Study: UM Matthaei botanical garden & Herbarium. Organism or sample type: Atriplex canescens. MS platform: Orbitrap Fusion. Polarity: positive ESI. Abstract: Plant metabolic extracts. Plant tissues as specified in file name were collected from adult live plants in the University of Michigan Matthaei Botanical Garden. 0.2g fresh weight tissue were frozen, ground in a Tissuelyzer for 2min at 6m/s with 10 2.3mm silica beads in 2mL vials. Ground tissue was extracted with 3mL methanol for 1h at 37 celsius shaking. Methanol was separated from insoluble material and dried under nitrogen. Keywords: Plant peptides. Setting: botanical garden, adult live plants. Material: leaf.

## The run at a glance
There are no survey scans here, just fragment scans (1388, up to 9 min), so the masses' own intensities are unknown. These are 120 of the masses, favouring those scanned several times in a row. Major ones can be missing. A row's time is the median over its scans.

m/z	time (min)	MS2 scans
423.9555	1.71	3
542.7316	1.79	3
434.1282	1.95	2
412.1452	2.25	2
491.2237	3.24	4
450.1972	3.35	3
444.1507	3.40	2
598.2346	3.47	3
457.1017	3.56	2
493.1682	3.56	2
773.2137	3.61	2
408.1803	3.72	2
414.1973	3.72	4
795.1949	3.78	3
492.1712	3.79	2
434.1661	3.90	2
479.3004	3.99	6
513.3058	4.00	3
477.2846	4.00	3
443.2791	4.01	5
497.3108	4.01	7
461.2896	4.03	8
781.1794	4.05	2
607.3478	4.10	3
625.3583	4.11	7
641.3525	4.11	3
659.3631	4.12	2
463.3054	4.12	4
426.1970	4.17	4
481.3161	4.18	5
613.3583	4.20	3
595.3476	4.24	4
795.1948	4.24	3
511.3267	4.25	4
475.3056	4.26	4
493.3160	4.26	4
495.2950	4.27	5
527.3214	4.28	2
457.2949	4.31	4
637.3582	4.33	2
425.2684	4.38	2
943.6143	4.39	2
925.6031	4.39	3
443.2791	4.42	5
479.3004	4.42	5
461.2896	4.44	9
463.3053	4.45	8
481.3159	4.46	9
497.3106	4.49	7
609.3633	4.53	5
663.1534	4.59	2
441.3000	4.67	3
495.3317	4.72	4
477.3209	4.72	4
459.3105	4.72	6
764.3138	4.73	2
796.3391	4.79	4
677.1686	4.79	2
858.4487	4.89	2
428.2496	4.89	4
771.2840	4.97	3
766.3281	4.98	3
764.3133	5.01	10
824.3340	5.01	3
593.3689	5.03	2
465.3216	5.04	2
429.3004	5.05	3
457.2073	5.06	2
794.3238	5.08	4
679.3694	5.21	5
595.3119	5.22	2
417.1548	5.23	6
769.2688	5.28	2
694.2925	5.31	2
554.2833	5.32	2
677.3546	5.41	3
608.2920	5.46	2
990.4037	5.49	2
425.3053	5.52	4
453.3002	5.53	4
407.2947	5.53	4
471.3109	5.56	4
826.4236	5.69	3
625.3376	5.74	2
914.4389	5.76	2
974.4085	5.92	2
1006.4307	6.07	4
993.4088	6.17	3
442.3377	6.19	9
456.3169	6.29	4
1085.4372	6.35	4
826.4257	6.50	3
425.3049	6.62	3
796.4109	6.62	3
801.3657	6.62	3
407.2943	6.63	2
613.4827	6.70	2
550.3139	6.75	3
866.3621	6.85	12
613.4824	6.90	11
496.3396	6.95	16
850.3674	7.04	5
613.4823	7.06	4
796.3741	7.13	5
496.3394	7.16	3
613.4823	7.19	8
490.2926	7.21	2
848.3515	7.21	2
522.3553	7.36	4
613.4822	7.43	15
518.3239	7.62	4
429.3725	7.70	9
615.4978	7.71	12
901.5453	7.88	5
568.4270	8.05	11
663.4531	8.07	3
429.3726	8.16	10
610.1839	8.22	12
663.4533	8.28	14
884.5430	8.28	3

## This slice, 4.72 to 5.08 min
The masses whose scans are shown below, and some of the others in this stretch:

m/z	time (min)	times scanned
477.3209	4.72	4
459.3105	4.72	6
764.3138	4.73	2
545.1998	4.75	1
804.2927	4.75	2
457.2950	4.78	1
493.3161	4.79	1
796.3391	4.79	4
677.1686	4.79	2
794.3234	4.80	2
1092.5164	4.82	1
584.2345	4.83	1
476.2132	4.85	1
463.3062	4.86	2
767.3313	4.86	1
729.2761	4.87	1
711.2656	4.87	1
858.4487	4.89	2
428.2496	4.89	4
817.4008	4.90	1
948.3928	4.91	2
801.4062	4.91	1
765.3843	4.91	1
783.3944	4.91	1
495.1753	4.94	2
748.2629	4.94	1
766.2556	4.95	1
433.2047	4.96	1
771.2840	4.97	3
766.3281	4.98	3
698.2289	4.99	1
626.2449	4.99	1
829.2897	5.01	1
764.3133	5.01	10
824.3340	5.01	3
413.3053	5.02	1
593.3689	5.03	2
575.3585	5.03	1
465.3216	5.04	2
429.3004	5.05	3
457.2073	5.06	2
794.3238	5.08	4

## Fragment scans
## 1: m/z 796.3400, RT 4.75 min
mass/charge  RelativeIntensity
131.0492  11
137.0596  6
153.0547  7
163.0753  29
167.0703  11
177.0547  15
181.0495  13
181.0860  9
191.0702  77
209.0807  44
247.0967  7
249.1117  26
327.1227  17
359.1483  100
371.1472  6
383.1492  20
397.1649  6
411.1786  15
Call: Likely formula C38H50O17 ([M+NH4]+, ion C38H54NO17+). This scan alone may not settle the call.
Assigned peaks:
411.1786: C24H27O6+
397.1649: C23H25O6+
383.1492: C22H23O6+
359.1483: C20H23O6+
327.1227: C19H19O5+
249.1117: C14H17O4+
247.0967: C14H15O4+
209.0807: C11H13O4+
191.0702: C11H11O3+
181.0860: C10H13O3+
181.0495: C9H9O4+
177.0547: C10H9O3+
167.0703: C9H11O3+
163.0753: C10H11O2+
153.0547: C8H9O3+
137.0596: C8H9O2+
131.0492: C9H7O+

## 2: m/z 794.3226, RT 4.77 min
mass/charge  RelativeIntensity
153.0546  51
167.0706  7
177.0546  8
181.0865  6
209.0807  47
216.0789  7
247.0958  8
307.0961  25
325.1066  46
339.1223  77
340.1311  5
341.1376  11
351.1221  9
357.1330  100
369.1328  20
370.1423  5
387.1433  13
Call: [M+NH4]+ of C38H48O17; a weak lead is COc1cc(C(O)C(CO)Oc2c(OC)cc(C3OC(c4cc(OC)c(O)c(OC)c4)C4COCC34)cc2OC)ccc1OC1OC(CO)C(O)C(O)C1O or something close to it. Likely class: Lignan glycosides.
Assigned peaks:
387.1433: C21H23O7+
369.1328: C21H21O6+
357.1330: C20H21O6+
351.1221: C21H19O5+
341.1376: C20H21O5+
339.1223: C20H19O5+
325.1066: C19H17O5+
307.0961: C19H15O4+
247.0958: C14H15O4+
209.0807: C11H13O4+
181.0865: C10H13O3+
177.0546: C10H9O3+
167.0706: C9H11O3+
153.0546: C8H9O3+

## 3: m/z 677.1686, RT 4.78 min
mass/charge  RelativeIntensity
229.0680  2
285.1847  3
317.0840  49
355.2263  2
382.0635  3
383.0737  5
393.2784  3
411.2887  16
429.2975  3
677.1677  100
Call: Likely formula C29H34O17 ([M+Na]+, ion C29H34NaO17+).
Assigned peaks:
677.1677: precursor
383.0737: C18H16NaO8+
317.0840: C11H18NaO9+
285.1847: C19H25O2+
229.0680: C8H14NaO6+
Chance of each structure for C29H34O17 [M+Na]+:
0.13 COc1cc(-c2cc(=O)c3c(O)c(OC)c(OC4OC(COC5OCC(O)C(O)C5O)C(O)C(O)C4O)cc3o2)cc(OC)c1O
0.87 not listed

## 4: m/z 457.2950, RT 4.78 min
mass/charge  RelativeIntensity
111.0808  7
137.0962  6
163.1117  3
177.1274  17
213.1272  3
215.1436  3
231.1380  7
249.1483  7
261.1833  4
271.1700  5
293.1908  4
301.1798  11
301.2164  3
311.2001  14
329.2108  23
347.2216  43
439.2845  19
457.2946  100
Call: The ion is C28H41O5+.
Assigned peaks:
457.2946: precursor
439.2845: C28H39O4+ (loss of H2O)
347.2216: C21H31O4+ (loss of C7H10O)
329.2108: C21H29O3+ (loss of C7H12O2)
311.2001: C21H27O2+ (loss of C7H14O3)
301.2164: C20H29O2+ (loss of C8H12O3)
301.1798: C19H25O3+ (loss of C9H16O2)
293.1908: C21H25O+ (loss of C7H16O4)
271.1700: C18H23O2+ (loss of C10H18O3)
249.1483: C15H21O3+
231.1380: C15H19O2+
215.1436: C15H19O+
213.1272: C15H17O+
177.1274: C12H17O+
163.1117: C11H15O+
137.0962: C9H13O+
111.0808: C7H11O+

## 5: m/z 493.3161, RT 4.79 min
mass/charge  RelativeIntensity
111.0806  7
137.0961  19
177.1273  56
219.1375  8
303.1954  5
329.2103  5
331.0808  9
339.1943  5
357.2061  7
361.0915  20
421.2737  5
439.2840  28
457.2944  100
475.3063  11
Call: The ion is C28H45O7+.
Assigned peaks:
475.3063: C28H43O6+ (loss of H2O)
457.2944: C28H41O5+ (loss of 2 H2O)
439.2840: C28H39O4+ (loss of 3 H2O)
421.2737: C28H37O3+
329.2103: C21H29O3+ (loss of C7H16O4)
303.1954: C19H27O3+ (loss of C9H18O4)
219.1375: C14H19O2+
177.1273: C12H17O+
137.0961: C9H13O+
111.0806: C7H11O+

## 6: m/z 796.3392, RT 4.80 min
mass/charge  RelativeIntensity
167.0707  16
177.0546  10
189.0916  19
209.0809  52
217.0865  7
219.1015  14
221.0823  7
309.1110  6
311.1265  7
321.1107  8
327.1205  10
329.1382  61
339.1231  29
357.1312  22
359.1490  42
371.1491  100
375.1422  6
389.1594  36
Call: Likely formula C38H50O17 ([M+NH4]+, ion C38H54NO17+). This scan alone may not settle the call.
Assigned peaks:
389.1594: C21H25O7+
371.1491: C21H23O6+
359.1490: C20H23O6+
339.1231: C20H19O5+
329.1382: C19H21O5+
311.1265: C19H19O4+
309.1110: C19H17O4+
219.1015: C13H15O3+
217.0865: C13H13O3+
209.0809: C11H13O4+
189.0916: C12H13O2+
177.0546: C10H9O3+
167.0707: C9H11O3+

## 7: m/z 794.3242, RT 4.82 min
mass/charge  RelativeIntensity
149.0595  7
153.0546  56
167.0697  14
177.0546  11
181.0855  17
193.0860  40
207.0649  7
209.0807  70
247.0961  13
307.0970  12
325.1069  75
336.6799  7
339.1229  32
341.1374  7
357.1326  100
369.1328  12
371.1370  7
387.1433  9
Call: [M+NH4]+ of C38H48O17; a weak lead is COc1cc(C(O)C(CO)Oc2c(OC)cc(C3OC(c4cc(OC)c(O)c(OC)c4)C4COCC34)cc2OC)ccc1OC1OC(CO)C(O)C(O)C1O or something close to it. Likely class: Lignan glycosides.
Assigned peaks:
387.1433: C21H23O7+
369.1328: C21H21O6+
357.1326: C20H21O6+
341.1374: C20H21O5+
339.1229: C20H19O5+
325.1069: C19H17O5+
307.0970: C19H15O4+
247.0961: C14H15O4+
209.0807: C11H13O4+
207.0649: C11H11O4+
193.0860: C11H13O3+
181.0855: C10H13O3+
177.0546: C10H9O3+
167.0697: C9H11O3+
153.0546: C8H9O3+
149.0595: C9H9O2+

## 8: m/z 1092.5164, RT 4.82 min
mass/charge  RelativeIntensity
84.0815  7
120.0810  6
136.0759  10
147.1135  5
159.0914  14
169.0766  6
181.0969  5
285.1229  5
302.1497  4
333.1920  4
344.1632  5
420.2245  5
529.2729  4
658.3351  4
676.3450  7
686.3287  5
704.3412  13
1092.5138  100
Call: Low-mass fragments fit 159.0914 C10H11N2+, 136.0759 C8H10NO+, 120.0810 C8H10N+, 84.0815 C5H10N+. Possible markers: 159.0914 (tryptophan immonium), 136.0759 (tyrosine immonium), 120.0810 (phenylalanine immonium).

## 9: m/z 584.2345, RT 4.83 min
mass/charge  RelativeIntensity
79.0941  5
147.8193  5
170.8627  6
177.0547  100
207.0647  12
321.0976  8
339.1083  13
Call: Tentative composition C27H38NO13+.
Assigned peaks:
339.1083: C16H19O8+
321.0976: C16H17O7+
207.0647: C11H11O4+
177.0547: C10H9O3+

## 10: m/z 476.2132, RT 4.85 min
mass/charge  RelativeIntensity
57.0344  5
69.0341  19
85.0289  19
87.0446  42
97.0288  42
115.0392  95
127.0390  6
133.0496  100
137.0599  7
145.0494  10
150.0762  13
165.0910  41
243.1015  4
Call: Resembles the [M+NH4]+ spectrum of Darendoside A (OCC1OC(OCCc2ccc(O)cc2)C(OC2OCC(O)(CO)C2O)C(O)C1O, m/z 450.1970); the precursor differs by +C2H2. Formula C21H30O11, [M+NH4]+. Reads as C2H2 more (two carbons and a double bond). Treat the relationship as a lead only.
Assigned peaks:
243.1015: C15H15O3+
150.0762: C5H12NO4+
145.0494: C6H9O4+
137.0599: C8H9O2+
133.0496: C5H9O4+
127.0390: C6H7O3+
115.0392: C5H7O3+
97.0288: C5H5O2+
87.0446: C4H7O2+
85.0289: C4H5O2+
69.0341: C4H5O+
57.0344: C3H5O+

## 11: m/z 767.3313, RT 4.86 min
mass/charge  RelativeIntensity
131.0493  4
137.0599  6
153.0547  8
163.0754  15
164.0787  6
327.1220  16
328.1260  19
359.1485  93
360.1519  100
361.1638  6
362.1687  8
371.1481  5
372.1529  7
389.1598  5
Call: Tentative composition C37H52NO16+. What was isolated is the M+1 isotope of that ion.

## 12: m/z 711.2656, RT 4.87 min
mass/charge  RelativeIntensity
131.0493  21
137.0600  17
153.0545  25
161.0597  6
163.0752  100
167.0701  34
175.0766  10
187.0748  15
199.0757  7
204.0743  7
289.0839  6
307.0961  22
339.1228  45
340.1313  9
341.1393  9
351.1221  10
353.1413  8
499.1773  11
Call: The ion is C37H43O14+.
Assigned peaks:
499.1773: C30H27O7+
351.1221: C21H19O5+
341.1393: C20H21O5+
339.1228: C20H19O5+
307.0961: C19H15O4+
199.0757: C13H11O2+
187.0748: C12H11O2+
167.0701: C9H11O3+
163.0752: C10H11O2+
161.0597: C10H9O2+
153.0545: C8H9O3+
137.0600: C8H9O2+
131.0493: C9H7O+

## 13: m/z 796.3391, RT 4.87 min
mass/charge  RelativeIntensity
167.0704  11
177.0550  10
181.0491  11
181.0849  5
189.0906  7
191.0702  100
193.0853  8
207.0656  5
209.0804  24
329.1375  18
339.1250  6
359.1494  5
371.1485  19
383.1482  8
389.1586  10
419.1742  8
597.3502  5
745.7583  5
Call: Likely formula C38H50O17 ([M+NH4]+, ion C38H54NO17+). This scan alone may not settle the call.
Assigned peaks:
419.1742: C15H31O13+
389.1586: C21H25O7+
383.1482: C22H23O6+
371.1485: C21H23O6+
359.1494: C20H23O6+
329.1375: C19H21O5+
209.0804: C11H13O4+
207.0656: C11H11O4+
193.0853: C11H13O3+
191.0702: C11H11O3+
189.0906: C12H13O2+
181.0491: C9H9O4+
177.0550: C10H9O3+
167.0704: C9H11O3+

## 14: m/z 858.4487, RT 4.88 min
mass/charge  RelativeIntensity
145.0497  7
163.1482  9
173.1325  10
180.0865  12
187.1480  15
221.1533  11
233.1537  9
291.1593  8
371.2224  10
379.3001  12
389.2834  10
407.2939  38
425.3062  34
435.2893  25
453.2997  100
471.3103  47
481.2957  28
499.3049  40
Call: Likely formula C42H64O17 ([M+NH4]+, ion C42H68NO17+). Likely class: Prenol lipids.
Assigned peaks:
499.3049: C30H43O6+
481.2957: C30H41O5+
471.3103: C29H43O5+
453.2997: C29H41O4+
435.2893: C29H39O3+
425.3062: C28H41O3+
407.2939: C28H39O2+
389.2834: C28H37O+
379.3001: C27H39O+
371.2224: C23H31O4+
291.1593: C17H23O4+
233.1537: C15H21O2+
221.1533: C14H21O2+
187.1480: C14H19+
180.0865: C6H14NO5+
173.1325: C13H17+
163.1482: C12H19+
145.0497: C6H9O4+

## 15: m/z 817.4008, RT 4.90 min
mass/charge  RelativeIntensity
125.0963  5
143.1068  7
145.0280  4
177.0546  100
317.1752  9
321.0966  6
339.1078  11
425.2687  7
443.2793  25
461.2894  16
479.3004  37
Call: Likely formula C43H60O15 ([M+H]+, ion C43H61O15+).
Assigned peaks:
479.3004: C27H43O7+
461.2894: C27H41O6+
443.2793: C27H39O5+
425.2687: C27H37O4+
339.1078: C16H19O8+
321.0966: C16H17O7+
317.1752: C19H25O4+
177.0546: C10H9O3+
145.0280: C9H5O2+
143.1068: C8H15O2+
125.0963: C8H13O+

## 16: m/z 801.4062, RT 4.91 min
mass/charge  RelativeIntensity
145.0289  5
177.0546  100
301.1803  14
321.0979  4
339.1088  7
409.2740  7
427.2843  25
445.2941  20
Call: Tentative composition C43H61O14+.
Assigned peaks:
445.2941: C27H41O5+
427.2843: C27H39O4+
409.2740: C27H37O3+
339.1088: C16H19O8+
321.0979: C16H17O7+
301.1803: C19H25O3+
177.0546: C10H9O3+
145.0289: C9H5O2+

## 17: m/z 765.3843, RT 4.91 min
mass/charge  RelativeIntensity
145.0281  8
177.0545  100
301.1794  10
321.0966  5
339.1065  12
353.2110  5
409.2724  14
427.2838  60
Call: Tentative composition C44H53N4O8+. This scan alone may not settle the call.
Assigned peaks:
427.2838: C27H39O4+
353.2110: C23H29O3+
321.0966: C16H17O7+
301.1794: C19H25O3+
177.0545: C10H9O3+
145.0281: C9H5O2+

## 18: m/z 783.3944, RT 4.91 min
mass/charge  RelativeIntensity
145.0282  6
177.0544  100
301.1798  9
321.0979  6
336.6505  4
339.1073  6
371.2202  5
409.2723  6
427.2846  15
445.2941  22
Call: Tentative composition C43H59O13+.
Assigned peaks:
445.2941: C27H41O5+
427.2846: C27H39O4+
409.2723: C27H37O3+
371.2202: C23H31O4+
339.1073: C16H19O8+
321.0979: C16H17O7+
301.1798: C19H25O3+
177.0544: C10H9O3+
145.0282: C9H5O2+

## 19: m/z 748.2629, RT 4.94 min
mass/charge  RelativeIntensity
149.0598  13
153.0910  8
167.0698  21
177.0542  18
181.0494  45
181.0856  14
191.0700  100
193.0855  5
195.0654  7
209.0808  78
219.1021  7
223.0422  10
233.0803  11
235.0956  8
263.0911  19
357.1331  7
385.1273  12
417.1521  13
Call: Tentative formulas, best first: C36H46NO14S+, score 0.47.

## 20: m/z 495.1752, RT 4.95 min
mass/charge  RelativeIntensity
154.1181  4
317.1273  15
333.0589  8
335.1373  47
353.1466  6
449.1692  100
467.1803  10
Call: Neutral losses: CO to 467.1803, CH2O2 to 449.1692.

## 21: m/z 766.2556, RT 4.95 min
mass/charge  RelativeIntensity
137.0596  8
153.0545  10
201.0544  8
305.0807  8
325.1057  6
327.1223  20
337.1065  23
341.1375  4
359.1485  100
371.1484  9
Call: Tentative composition C33H45NNaO18+. Another ion of the same compound would help confirm this.
Assigned peaks:
305.0807: C19H13O4+
201.0544: C12H9O3+
153.0545: C8H9O3+
137.0596: C8H9O2+

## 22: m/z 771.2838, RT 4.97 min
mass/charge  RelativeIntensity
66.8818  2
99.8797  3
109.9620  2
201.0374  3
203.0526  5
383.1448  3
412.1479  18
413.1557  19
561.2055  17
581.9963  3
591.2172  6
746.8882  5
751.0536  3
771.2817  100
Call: Likely formula C37H48O16 ([M+Na]+, ion C37H48NaO16+). This scan alone may not settle the call.
Assigned peaks:
771.2817: precursor
383.1448: C29H19O+
203.0526: C6H12NaO6+
201.0374: C6H10NaO6+
Chance of each structure for C37H48O16 [M+Na]+:
0.10 COc1cc(C(O)C(CO)Oc2c(OC)cc(C3Oc4c(OC)cc(CCCO)cc4C3CO)cc2OC)ccc1OC1OC(CO)C(O)C(O)C1O (in silico)
0.06 COc1cc(CC2COC(c3cc(OC)c(OC(CO)C(O)c4ccc(OC5OC(CO)C(O)C(O)C5O)c(OC)c4)c(OC)c3)C2CO)ccc1O (in silico)
0.84 not listed

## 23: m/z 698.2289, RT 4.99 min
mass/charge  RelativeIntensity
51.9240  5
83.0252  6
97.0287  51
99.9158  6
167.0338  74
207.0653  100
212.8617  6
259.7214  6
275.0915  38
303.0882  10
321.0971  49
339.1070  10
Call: Tentative formulas, best first: C31H40NO17+, score 0.89. Top candidate: [M+NH4]+ of C31H36O17. If C31H40NO17+: assigned product ions: 339.1070 C16H19O8+, 321.0971 C16H17O7+, 303.0882 C16H15O6+, 275.0915 C15H15O5+, 207.0653 C11H11O4+, 167.0338 C8H7O4+, 97.0287 C5H5O2+.

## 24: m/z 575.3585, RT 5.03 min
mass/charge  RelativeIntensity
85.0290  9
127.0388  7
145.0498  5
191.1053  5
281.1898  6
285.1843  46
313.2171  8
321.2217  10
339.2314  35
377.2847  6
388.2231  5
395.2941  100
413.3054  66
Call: Tentative composition C33H51O8+.
Assigned peaks:
413.3054: C27H41O3+ (loss of C6H10O5)
395.2941: C27H39O2+ (loss of C6H12O6)
377.2847: C27H37O+ (loss of C6H14O7)
339.2314: C23H31O2+
321.2217: C23H29O+
313.2171: C21H29O2+
285.1843: C19H25O2+
281.1898: C20H25O+
145.0498: C6H9O4+
127.0388: C6H7O3+
85.0290: C4H5O2+

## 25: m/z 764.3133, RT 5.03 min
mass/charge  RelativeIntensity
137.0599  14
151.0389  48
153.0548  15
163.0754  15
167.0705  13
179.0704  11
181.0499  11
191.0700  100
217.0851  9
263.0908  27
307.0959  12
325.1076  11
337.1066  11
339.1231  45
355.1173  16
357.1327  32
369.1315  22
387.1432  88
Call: [M+NH4]+ of C37H46O16; a weak lead is COc1cc(C2OC(c3cc(OC)c(OC(CO)C(O)c4ccc(OC5OC(CO)C(O)C(O)C5O)c(OC)c4)c(OC)c3)C3COCC23)ccc1O or something close to it. Likely class: Lignan glycosides.
Assigned peaks:
387.1432: C21H23O7+
357.1327: C20H21O6+
355.1173: C20H19O6+
339.1231: C20H19O5+
337.1066: C20H17O5+
325.1076: C19H17O5+
307.0959: C19H15O4+
263.0908: C14H15O5+
217.0851: C13H13O3+
191.0700: C11H11O3+
181.0499: C9H9O4+
179.0704: C10H11O3+
167.0705: C9H11O3+
163.0754: C10H11O2+
153.0548: C8H9O3+
151.0389: C8H7O3+
137.0599: C8H9O2+

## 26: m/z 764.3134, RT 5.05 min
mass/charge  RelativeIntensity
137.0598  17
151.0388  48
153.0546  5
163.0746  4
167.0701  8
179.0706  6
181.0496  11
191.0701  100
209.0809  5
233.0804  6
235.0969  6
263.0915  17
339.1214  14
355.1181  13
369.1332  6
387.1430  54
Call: [M+NH4]+ of C37H46O16; a weak lead is COc1cc(C2OC(c3cc(OC)c(OC(CO)C(O)c4ccc(OC5OC(CO)C(O)C(O)C5O)c(OC)c4)c(OC)c3)C3COCC23)ccc1O or something close to it. Likely class: Lignan glycosides.
Assigned peaks:
387.1430: C21H23O7+
369.1332: C21H21O6+
355.1181: C20H19O6+
339.1214: C20H19O5+
263.0915: C14H15O5+
235.0969: C13H15O4+
233.0804: C13H13O4+
209.0809: C11H13O4+
191.0701: C11H11O3+
181.0496: C9H9O4+
179.0706: C10H11O3+
167.0701: C9H11O3+
163.0746: C10H11O2+
153.0546: C8H9O3+
151.0388: C8H7O3+
137.0598: C8H9O2+

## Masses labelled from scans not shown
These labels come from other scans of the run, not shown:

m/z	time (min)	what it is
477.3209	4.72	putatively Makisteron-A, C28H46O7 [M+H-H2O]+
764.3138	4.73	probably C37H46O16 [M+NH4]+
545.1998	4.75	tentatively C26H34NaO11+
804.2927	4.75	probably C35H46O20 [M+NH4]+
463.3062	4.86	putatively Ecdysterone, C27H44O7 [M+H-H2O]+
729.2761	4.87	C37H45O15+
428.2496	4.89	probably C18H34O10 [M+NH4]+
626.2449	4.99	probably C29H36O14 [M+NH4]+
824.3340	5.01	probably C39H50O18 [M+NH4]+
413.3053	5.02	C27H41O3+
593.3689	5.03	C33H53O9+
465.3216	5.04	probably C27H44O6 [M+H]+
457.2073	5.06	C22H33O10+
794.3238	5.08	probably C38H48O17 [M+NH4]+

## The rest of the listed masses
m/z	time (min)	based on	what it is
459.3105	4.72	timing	probably [M+H-2H2O]+ of the molecule that gives 477.3209 (putatively Makisteron-A)
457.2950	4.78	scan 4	C28H41O5+
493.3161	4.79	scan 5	C28H45O7+
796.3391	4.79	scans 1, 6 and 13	probably C38H50O17 [M+NH4]+
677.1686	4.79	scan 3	probably C29H34O17 [M+Na]+
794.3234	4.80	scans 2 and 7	tentatively COc1cc(C(O)C(CO)Oc2c(OC)cc(C3OC(c4cc(OC)c(O)c(OC)c4)C4COCC34)cc2OC)ccc1OC1OC(CO)C(O)C(O)C1O or an isomer, C38H48O17 [M+NH4]+
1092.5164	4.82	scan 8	unknown
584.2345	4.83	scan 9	tentatively C27H38NO13+
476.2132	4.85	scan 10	probably C21H30O11 [M+NH4]+
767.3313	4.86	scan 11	perhaps an isotope peak of C37H52NO16+
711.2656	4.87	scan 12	C37H43O14+
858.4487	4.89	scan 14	probably C42H64O17 [M+NH4]+
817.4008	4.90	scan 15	probably C43H60O15 [M+H]+
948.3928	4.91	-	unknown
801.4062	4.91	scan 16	tentatively C43H61O14+
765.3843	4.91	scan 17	tentatively C44H53N4O8+
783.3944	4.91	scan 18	tentatively C43H59O13+
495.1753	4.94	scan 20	unknown
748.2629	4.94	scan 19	unknown
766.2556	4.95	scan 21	tentatively C33H45NNaO18+
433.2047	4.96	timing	probably [M+Na]+ of the molecule that gives 428.2496 (C18H34O10)
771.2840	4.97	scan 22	probably C37H48O16 [M+Na]+
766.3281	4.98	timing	probably [M+NH4]+ of the molecule that gives 771.2840 (C37H48O16)
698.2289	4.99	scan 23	unknown
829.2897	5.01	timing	probably [M+Na]+ of the molecule that gives 824.3340 (C39H50O18)
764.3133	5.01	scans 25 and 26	tentatively COc1cc(C2OC(c3cc(OC)c(OC(CO)C(O)c4ccc(OC5OC(CO)C(O)C(O)C5O)c(OC)c4)c(OC)c3)C3COCC23)ccc1O or an isomer, C37H46O16 [M+NH4]+
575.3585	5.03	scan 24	tentatively C33H51O8+
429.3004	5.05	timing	probably [M+H-2H2O]+ of the molecule that gives 465.3216 (C27H44O6)

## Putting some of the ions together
- At 4.72 min, 2 masses probably come from one molecule, putatively Makisteron-A (C28H46O7): 477.3209 [M+H-H2O]+ and 459.3105 [M+H-2H2O]+.
- At 4.89 min, 2 masses probably come from one molecule, C18H34O10: 428.2496 [M+NH4]+ and 433.2047 [M+Na]+.
- At 4.97 min, 2 masses probably come from one molecule, C37H48O16: 771.2840 [M+Na]+ and 766.3281 [M+NH4]+.
- At 5.01 min, 2 masses probably come from one molecule, C39H50O18: 824.3340 [M+NH4]+ and 829.2897 [M+Na]+.
- At 5.04 min, 2 masses probably come from one molecule, C27H44O6: 465.3216 [M+H]+ and 429.3004 [M+H-2H2O]+.